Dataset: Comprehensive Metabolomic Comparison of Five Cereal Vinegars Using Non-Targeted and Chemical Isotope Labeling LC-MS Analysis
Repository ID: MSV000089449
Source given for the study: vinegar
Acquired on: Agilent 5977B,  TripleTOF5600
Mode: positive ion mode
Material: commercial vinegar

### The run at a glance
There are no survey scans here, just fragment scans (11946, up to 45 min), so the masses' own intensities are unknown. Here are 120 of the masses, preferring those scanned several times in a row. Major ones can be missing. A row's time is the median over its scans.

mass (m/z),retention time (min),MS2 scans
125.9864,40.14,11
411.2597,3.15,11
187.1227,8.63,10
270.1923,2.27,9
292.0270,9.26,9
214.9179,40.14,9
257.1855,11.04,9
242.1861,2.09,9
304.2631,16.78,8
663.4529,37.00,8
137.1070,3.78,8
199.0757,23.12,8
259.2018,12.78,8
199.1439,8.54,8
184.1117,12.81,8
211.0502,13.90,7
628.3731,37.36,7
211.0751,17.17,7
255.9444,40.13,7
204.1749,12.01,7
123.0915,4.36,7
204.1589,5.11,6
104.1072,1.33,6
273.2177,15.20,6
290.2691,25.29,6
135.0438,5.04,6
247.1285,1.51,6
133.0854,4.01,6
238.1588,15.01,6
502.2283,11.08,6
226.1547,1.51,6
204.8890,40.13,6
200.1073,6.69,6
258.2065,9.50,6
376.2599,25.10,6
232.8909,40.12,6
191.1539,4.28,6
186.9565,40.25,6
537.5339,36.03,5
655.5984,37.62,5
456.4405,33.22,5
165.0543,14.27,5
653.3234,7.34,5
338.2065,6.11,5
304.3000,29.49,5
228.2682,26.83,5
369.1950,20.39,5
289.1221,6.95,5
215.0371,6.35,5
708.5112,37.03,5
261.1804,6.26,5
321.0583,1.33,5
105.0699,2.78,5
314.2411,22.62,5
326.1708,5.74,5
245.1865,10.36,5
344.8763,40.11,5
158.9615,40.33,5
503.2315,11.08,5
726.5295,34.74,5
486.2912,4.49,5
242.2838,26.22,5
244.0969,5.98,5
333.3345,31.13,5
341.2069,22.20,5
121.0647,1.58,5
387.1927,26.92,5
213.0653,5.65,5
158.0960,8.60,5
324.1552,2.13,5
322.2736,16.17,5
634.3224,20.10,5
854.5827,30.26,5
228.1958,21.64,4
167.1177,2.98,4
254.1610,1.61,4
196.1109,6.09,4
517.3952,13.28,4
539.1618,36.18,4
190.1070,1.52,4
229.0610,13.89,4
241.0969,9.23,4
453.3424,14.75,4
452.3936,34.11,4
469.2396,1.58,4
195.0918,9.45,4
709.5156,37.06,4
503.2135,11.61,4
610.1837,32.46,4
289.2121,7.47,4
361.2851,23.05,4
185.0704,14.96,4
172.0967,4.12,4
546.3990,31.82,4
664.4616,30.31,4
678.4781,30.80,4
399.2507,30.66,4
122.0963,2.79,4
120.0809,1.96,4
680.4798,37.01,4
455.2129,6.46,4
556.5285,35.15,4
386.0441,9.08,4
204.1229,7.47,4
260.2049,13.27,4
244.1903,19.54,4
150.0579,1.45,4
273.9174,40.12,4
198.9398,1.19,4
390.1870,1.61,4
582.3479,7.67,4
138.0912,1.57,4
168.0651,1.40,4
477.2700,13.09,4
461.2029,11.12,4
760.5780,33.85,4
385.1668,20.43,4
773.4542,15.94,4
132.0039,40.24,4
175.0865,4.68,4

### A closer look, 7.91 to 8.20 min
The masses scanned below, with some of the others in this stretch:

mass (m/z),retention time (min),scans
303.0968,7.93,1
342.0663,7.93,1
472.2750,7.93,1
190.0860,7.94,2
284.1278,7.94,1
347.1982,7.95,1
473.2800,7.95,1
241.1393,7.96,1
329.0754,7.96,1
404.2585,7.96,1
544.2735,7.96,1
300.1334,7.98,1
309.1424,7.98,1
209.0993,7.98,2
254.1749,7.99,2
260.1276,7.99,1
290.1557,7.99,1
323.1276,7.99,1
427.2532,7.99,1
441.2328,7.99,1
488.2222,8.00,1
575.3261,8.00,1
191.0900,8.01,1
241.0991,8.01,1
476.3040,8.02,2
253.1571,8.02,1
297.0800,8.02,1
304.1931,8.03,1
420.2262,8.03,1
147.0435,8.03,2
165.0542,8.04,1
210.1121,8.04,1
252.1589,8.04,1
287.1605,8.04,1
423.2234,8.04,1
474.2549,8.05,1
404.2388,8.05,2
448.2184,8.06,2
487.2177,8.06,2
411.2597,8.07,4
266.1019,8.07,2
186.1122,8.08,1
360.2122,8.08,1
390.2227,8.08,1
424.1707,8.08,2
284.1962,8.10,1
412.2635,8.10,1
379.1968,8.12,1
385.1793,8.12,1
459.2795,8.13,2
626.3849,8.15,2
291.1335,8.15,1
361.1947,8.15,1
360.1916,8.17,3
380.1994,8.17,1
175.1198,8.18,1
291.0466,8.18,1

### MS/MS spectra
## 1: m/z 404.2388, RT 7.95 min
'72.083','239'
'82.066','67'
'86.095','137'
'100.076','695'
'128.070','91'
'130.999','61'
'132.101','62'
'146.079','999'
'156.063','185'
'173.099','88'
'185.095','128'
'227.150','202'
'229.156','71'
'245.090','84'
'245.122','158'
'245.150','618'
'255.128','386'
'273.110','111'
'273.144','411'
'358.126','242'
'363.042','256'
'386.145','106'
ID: By mass alone: 86.095 C5H12N+, 82.066 C5H8N+.

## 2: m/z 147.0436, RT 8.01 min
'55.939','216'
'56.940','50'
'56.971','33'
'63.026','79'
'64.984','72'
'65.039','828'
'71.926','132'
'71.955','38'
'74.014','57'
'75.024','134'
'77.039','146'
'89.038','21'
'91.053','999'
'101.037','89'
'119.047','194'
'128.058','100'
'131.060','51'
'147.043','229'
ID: The ion is C9H7O2+. A better scan would help confirm this.
Assigned peaks:
- m/z 65.039 C5H5+
- m/z 77.039 C6H5+
- m/z 91.053 C7H7+
- m/z 147.043 C9H7O2+ precursor

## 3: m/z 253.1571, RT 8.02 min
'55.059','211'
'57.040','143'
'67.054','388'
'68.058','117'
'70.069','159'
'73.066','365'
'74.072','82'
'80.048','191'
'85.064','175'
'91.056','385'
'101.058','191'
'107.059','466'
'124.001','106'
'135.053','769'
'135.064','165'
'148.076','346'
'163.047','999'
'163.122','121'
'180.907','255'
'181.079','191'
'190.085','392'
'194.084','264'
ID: Neutral losses: C3H9N to 194.084. By mass alone: 73.066 C4H9O+.

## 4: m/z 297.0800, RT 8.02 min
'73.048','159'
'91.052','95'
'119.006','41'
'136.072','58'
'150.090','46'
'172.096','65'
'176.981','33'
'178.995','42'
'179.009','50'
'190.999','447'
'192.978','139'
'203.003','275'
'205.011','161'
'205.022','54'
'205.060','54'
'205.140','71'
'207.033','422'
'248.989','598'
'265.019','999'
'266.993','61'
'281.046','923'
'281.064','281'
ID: Likely siloxane background ion.

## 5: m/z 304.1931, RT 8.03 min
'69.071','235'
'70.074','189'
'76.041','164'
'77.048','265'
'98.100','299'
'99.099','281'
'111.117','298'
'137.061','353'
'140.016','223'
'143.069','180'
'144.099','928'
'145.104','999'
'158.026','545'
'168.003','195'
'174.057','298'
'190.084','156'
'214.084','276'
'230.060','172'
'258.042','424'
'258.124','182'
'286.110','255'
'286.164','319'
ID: Ion formula probably C14H27N2O5+. The selected precursor is its M+1 isotope peak.

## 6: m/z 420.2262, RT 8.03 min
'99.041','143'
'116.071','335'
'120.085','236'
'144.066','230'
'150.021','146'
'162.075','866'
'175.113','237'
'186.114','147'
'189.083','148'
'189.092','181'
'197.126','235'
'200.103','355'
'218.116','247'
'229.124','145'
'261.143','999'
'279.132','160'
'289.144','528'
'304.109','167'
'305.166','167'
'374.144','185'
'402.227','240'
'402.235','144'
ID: By mass alone: 144.066 C6H10NO3+, 116.071 C5H10NO2+.

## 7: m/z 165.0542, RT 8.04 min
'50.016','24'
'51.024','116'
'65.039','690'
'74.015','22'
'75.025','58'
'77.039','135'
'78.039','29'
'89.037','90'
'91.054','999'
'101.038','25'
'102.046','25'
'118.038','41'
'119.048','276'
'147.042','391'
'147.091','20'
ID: The ion is C9H9O3+. Another ion of the same compound would help confirm this.
Assigned peaks:
- m/z 65.039 C5H5+
- m/z 77.039 C6H5+
- m/z 91.054 C7H7+

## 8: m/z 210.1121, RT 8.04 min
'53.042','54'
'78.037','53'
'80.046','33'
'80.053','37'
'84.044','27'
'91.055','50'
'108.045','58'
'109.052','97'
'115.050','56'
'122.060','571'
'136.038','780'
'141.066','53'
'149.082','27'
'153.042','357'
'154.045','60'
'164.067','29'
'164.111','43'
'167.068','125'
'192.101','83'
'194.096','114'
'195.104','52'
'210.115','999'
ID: By mass alone: 91.055 C7H7+.

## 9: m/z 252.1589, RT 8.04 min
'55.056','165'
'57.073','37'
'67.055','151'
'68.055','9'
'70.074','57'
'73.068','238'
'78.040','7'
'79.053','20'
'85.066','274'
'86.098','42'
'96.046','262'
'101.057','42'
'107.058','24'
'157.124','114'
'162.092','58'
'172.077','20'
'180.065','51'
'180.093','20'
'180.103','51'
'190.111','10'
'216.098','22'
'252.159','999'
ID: By mass alone: 85.066 C5H9O+, 67.055 C5H7+, 55.056 C4H7+.

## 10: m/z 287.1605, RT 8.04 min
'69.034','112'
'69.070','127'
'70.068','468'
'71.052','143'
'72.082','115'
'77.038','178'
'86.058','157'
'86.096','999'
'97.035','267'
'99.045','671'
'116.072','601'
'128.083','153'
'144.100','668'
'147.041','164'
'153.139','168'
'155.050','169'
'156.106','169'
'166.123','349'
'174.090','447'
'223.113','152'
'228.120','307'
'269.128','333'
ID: By mass alone: 153.139 C9H17N2+, 99.045 C5H7O2+, 86.096 C5H12N+, 69.070 C5H9+.

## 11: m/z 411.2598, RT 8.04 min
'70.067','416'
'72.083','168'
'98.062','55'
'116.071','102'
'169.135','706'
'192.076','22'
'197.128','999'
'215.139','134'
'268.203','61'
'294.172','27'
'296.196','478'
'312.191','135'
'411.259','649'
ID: Ion C20H35N4O5+, likely [M+H]+ of C20H34N4O5; structure open.
Ranked candidates for C20H34N4O5 [M+H]+:
- CC(C)C(N)C(=O)N1CCCC1C(=O)NC(C(=O)N1CCCC1C(=O)O)C(C)C (in silico) (21%)
- Pro-Val-Val-Pro, CC(C)C(NC(=O)C1CCCN1)C(=O)NC(C(=O)N1CCCC1C(=O)O)C(C)C (4%)
- not listed (75%)
Assigned peaks:
- m/z 116.071 C5H10NO2+
- m/z 169.135 C9H17N2O+
- m/z 197.128 C10H17N2O2+
- m/z 215.139 C10H19N2O3+
- m/z 268.203 C14H26N3O2+
- m/z 296.196 C15H26N3O3+
- m/z 312.191 C15H26N3O4+
- m/z 411.259 C20H35N4O5+ precursor

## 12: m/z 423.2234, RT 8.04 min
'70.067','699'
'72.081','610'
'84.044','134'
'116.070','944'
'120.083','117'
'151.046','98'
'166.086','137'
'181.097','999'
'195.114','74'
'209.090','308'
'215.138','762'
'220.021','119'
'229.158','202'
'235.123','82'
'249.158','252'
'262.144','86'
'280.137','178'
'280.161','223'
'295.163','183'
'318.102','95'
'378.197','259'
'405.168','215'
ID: Ion C20H31N4O6+, likely [M+H]+ of C20H30N4O6; structure open.
Ranked candidates:
- CC(C)C(NC(=O)C1CCCN1C(=O)C1CCC(=O)N1)C(=O)N1CCCC1C(=O)O as [M+H]+ (in silico) (16%)
- CC(C)C(NC(=O)C1CCCN1C(=O)C(N)CCC(=O)O)C(=O)N1CCCC1C(=O)O as [M+H-H2O]+ (in silico) (3%)
- not listed (81%)
Assigned peaks:
- m/z 72.081 C4H10N+
- m/z 84.044 C4H6NO+
- m/z 116.070 C5H10NO2+
- m/z 166.086 C9H12NO2+
- m/z 181.097 C9H13N2O2+
- m/z 195.114 C10H15N2O2+
- m/z 229.158 C16H21O+
- m/z 262.144 C15H20NO3+
- m/z 295.163 C10H23N4O6+

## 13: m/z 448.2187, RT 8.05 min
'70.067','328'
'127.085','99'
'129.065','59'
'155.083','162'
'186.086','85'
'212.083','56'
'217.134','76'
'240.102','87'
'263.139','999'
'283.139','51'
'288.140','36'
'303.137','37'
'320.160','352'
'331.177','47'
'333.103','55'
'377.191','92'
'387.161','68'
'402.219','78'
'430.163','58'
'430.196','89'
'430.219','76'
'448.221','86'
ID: Ion C21H30N5O6+, likely [M+H]+ of C21H29N5O6; structure open. Likely class: Polypeptides.
Ranked candidates for C21H29N5O6 [M+H]+:
- CC(N)C(=O)NCC(=O)NCC(=O)N1CCCC1C(=O)NC(Cc1ccccc1)C(=O)O (in silico) (16%)
- not listed (84%)
Assigned peaks:
- m/z 129.065 C5H9N2O2+
- m/z 186.086 C7H12N3O3+
- m/z 212.083 C12H10N3O+
- m/z 217.134 C13H17N2O+
- m/z 240.102 C15H14NO2+
- m/z 263.139 C14H19N2O3+
- m/z 320.160 C16H22N3O4+
- m/z 331.177 C17H23N4O3+
- m/z 448.221 C21H30N5O6+ precursor

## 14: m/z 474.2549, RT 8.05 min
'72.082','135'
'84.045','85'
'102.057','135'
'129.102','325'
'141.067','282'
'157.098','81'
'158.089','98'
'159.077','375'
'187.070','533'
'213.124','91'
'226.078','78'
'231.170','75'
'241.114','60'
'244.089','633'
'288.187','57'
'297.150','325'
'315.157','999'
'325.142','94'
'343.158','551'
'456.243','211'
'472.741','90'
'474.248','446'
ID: Ion C20H36N5O8+, likely [M+H]+ of C20H35N5O8; structure open.
Assigned peaks:
- m/z 84.045 C4H6NO+
- m/z 129.102 C6H13N2O+
- m/z 141.067 C6H9N2O2+
- m/z 157.098 C7H13N2O2+
- m/z 159.077 C6H11N2O3+
- m/z 187.070 C5H9N5O3+•
- m/z 213.124 C10H17N2O3+
- m/z 231.170 C11H23N2O3+
- m/z 241.114 C6H17N4O6+
- m/z 315.157 C14H23N2O6+
- m/z 325.142 C15H21N2O6+
- m/z 456.243 C20H34N5O7+

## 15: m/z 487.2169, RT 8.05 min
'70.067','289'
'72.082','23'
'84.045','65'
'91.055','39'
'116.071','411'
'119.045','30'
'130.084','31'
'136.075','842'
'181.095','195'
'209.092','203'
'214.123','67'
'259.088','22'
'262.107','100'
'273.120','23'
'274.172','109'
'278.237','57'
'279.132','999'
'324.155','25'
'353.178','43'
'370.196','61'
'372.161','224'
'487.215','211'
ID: Ion C24H31N4O7+, likely [M+H]+ of C24H30N4O7; structure open. Likely class: Polypeptides.
Ranked candidates for C24H30N4O7 [M+H]+:
- O=C1CCC(C(=O)N2CCCC2C(=O)NC(Cc2ccc(O)cc2)C(=O)N2CCCC2C(=O)O)N1 (in silico) (14%)
- not listed (86%)
Assigned peaks:
- m/z 84.045 C4H6NO+
- m/z 116.071 C5H10NO2+
- m/z 136.075 C6H8N4+•
- m/z 181.095 C4H13N4O4+
- m/z 209.092 C10H13N2O3+
- m/z 214.123 C14H16NO+
- m/z 274.172 C21H22+•
- m/z 372.161 C22H20N4O2+•
- m/z 487.215 C24H31N4O7+ precursor

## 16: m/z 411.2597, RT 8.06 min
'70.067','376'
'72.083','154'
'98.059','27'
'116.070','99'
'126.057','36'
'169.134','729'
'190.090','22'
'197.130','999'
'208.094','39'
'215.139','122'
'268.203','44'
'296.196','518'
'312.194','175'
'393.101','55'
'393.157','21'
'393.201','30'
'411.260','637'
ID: Ion C20H35N4O5+, likely [M+H]+ of C20H34N4O5; structure open. Likely class: Polypeptides.
Ranked candidates for C20H34N4O5 [M+H]+:
- CC(C)C(N)C(=O)N1CCCC1C(=O)NC(C(=O)N1CCCC1C(=O)O)C(C)C (in silico) (21%)
- Pro-Val-Val-Pro, CC(C)C(NC(=O)C1CCCN1)C(=O)NC(C(=O)N1CCCC1C(=O)O)C(C)C (4%)
- not listed (75%)
Assigned peaks:
- m/z 116.070 C5H10NO2+
- m/z 169.134 C9H17N2O+
- m/z 197.130 C10H17N2O2+
- m/z 215.139 C10H19N2O3+
- m/z 268.203 C14H26N3O2+
- m/z 296.196 C15H26N3O3+
- m/z 411.260 C20H35N4O5+ precursor

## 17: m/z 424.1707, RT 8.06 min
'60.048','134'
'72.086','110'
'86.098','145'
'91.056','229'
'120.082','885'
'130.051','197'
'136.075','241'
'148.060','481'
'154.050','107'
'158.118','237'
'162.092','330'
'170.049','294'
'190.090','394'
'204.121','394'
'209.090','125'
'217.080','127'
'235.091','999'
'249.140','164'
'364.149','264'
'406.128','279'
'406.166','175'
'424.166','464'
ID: Ion C19H26N3O8+, likely [M+H]+ of C19H25N3O8; structure open.
Ranked candidates for C19H25N3O8 [M+H]+:
- Phe-Glu-Glu, NC(Cc1ccccc1)C(=O)NC(CCC(=O)O)C(=O)NC(CCC(=O)O)C(=O)O (6%)
- COC(=O)C(O)(O)C(=O)CNC(=O)C(C)NC(=O)C(Cc1ccccc1)NC(C)=O (4%)
- CC(=O)NC(Cc1ccccc1)C(=O)NC(CO)C(=O)NC(CCC(=O)O)C(=O)O (in silico) (4%)
- CC(=O)NC(Cc1ccccc1)C(=O)NC(CC(=O)O)C(=O)NC(C(=O)O)C(C)O (in silico) (3%)
- not listed (83%)
Assigned peaks:
- m/z 120.082 C8H10N+
- m/z 130.051 C5H8NO3+
- m/z 136.075 C8H10NO+
- m/z 148.060 C5H10NO4+
- m/z 154.050 C7H8NO3+
- m/z 158.118 C8H16NO2+
- m/z 162.092 C10H12NO+
- m/z 170.049 C10H6N2O+•
- m/z 249.140 C17H17N2+
- m/z 364.149 C17H22N3O6+

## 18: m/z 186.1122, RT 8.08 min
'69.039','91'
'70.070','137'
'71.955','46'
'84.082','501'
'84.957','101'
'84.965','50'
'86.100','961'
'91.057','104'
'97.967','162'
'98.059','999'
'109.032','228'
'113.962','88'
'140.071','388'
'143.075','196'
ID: Ion formula probably C9H16NO3+. Another ion of the same compound would help confirm this. Much of the strong signal is not assigned to this ion.

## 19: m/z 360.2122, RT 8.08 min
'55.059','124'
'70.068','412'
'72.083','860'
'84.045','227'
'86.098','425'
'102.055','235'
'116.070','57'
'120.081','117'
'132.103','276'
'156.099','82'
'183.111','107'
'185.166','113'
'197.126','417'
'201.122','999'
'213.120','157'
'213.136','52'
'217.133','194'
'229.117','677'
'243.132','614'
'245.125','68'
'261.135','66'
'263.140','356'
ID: The ion is C16H30N3O6+. A better scan would help confirm this.

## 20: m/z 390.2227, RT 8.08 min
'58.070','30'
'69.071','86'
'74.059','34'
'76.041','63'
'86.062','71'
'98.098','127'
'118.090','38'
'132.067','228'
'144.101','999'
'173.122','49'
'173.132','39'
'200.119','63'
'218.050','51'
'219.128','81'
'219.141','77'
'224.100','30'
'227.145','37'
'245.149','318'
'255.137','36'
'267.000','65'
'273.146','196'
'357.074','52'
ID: By mass alone: 132.067 C5H10NO3+, 69.071 C5H9+.

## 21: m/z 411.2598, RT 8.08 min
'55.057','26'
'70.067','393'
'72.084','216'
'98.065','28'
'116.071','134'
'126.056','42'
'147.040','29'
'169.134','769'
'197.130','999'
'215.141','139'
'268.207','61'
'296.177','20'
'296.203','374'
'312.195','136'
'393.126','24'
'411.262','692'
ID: Ion C20H35N4O5+, likely [M+H]+ of C20H34N4O5; structure open.
Ranked candidates for C20H34N4O5 [M+H]+:
- CC(C)C(N)C(=O)N1CCCC1C(=O)NC(C(=O)N1CCCC1C(=O)O)C(C)C (in silico) (21%)
- Pro-Val-Val-Pro, CC(C)C(NC(=O)C1CCCN1)C(=O)NC(C(=O)N1CCCC1C(=O)O)C(C)C (4%)
- not listed (75%)
Assigned peaks:
- m/z 116.071 C5H10NO2+
- m/z 126.056 C6H8NO2+
- m/z 169.134 C9H17N2O+
- m/z 197.130 C10H17N2O2+
- m/z 215.141 C13H17N3+•
- m/z 268.207 C19H26N+
- m/z 411.262 C20H35N4O5+ precursor

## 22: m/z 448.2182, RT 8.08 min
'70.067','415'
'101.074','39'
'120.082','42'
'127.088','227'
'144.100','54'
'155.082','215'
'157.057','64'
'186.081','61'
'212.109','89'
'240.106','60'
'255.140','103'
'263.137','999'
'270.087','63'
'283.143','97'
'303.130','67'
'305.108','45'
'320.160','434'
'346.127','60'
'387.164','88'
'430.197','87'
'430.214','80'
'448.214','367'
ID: Ion C21H30N5O6+, likely [M+H]+ of C21H29N5O6; structure open. Likely class: Polypeptides.
Ranked candidates for C21H29N5O6 [M+H]+:
- CC(N)C(=O)NCC(=O)NCC(=O)N1CCCC1C(=O)NC(Cc1ccccc1)C(=O)O (in silico) (16%)
- not listed (84%)
Assigned peaks:
- m/z 120.082 C8H10N+
- m/z 127.088 C6H11N2O+
- m/z 155.082 C7H11N2O2+
- m/z 212.109 C14H14NO+
- m/z 255.140 C17H19O2+
- m/z 263.137 C9H19N4O5+
- m/z 270.087 C14H12N3O3+
- m/z 303.130 C11H19N4O6+
- m/z 320.160 C16H22N3O4+

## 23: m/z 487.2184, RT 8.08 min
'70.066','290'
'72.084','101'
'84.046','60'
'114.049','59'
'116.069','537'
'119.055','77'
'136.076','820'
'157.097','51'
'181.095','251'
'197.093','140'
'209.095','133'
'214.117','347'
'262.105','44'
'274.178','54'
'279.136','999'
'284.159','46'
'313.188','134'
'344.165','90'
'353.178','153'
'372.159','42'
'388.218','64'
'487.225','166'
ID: Ion C24H31N4O7+, likely [M+H]+ of C24H30N4O7; structure open. Likely class: Polypeptides.
Ranked candidates for C24H30N4O7 [M+H]+:
- O=C1CCC(C(=O)N2CCCC2C(=O)NC(Cc2ccc(O)cc2)C(=O)N2CCCC2C(=O)O)N1 (in silico) (14%)
- not listed (86%)
Assigned peaks:
- m/z 70.066 C4H8N+
- m/z 84.046 C4H6NO+
- m/z 136.076 C8H10NO+
- m/z 157.097 C7H13N2O2+
- m/z 197.093 C9H13N2O3+
- m/z 262.105 C9H16N3O6+
- m/z 274.178 C12H24N3O4+
- m/z 279.136 C14H19N2O4+
- m/z 284.159 C13H22N3O4+
- m/z 313.188 C14H25N4O4+
- m/z 344.165 C23H22NO2+
- m/z 487.225 C24H31N4O7+ precursor

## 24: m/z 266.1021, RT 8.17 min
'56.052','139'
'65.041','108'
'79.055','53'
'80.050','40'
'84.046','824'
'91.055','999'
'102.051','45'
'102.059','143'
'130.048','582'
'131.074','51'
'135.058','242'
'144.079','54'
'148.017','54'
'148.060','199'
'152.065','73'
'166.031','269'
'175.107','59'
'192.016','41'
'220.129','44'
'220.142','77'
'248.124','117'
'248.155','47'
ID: Ion C13H16NO5+, likely [M+H]+ of C13H15NO5; structure open. A better scan would help confirm this.
Assigned peaks:
- m/z 79.055 C6H7+
- m/z 84.046 C4H6NO+
- m/z 91.055 C7H7+
- m/z 148.060 C5H10NO4+

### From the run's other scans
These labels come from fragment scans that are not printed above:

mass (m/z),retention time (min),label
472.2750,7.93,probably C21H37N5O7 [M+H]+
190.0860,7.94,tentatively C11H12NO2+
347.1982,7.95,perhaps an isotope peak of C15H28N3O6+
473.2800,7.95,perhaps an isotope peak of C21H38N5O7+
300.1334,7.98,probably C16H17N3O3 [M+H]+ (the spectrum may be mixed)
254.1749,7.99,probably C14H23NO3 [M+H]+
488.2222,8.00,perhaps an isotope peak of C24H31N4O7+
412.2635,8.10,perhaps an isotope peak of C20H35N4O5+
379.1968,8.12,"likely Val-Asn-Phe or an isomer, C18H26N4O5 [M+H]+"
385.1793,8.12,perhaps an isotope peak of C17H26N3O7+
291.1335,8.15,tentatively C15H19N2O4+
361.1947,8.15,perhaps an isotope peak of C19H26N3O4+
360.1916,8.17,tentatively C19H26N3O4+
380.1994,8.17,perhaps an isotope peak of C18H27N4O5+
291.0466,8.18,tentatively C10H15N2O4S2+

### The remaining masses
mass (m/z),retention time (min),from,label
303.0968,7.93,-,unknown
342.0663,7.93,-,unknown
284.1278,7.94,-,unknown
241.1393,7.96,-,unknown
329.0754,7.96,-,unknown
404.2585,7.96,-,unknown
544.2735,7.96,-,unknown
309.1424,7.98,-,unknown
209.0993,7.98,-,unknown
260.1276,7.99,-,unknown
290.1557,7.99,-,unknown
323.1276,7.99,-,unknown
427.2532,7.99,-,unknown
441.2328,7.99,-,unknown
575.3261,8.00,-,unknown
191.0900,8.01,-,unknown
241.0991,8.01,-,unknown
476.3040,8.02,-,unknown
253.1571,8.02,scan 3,unknown
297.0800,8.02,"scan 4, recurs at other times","probably a siloxane background ion (perhaps background, or a peak's tail)"
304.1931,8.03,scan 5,perhaps an isotope peak of C14H27N2O5+
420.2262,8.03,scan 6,unknown
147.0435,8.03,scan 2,probably C9H7O2+
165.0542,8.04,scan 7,probably C9H9O3+
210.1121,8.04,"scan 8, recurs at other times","unknown (perhaps background, or a peak's tail)"
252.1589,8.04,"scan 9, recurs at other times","unknown (perhaps background, or a peak's tail)"
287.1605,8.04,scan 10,unknown
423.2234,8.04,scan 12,probably C20H30N4O6 [M+H]+
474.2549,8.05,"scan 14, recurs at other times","probably C20H35N5O8 [M+H]+ (perhaps background, or a peak's tail)"
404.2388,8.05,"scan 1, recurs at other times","unknown (perhaps background, or a peak's tail)"
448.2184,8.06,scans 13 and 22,probably C21H29N5O6 [M+H]+
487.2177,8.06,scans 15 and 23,probably C24H30N4O7 [M+H]+
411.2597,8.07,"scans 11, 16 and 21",probably C20H34N4O5 [M+H]+
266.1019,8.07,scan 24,probably C13H15NO5 [M+H]+
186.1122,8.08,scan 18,tentatively C9H16NO3+ (the spectrum may be mixed)
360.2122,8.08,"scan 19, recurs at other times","probably C16H30N3O6+ (perhaps background, or a peak's tail)"
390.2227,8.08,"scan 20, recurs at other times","unknown (perhaps background, or a peak's tail)"
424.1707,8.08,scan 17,probably C19H25N3O8 [M+H]+
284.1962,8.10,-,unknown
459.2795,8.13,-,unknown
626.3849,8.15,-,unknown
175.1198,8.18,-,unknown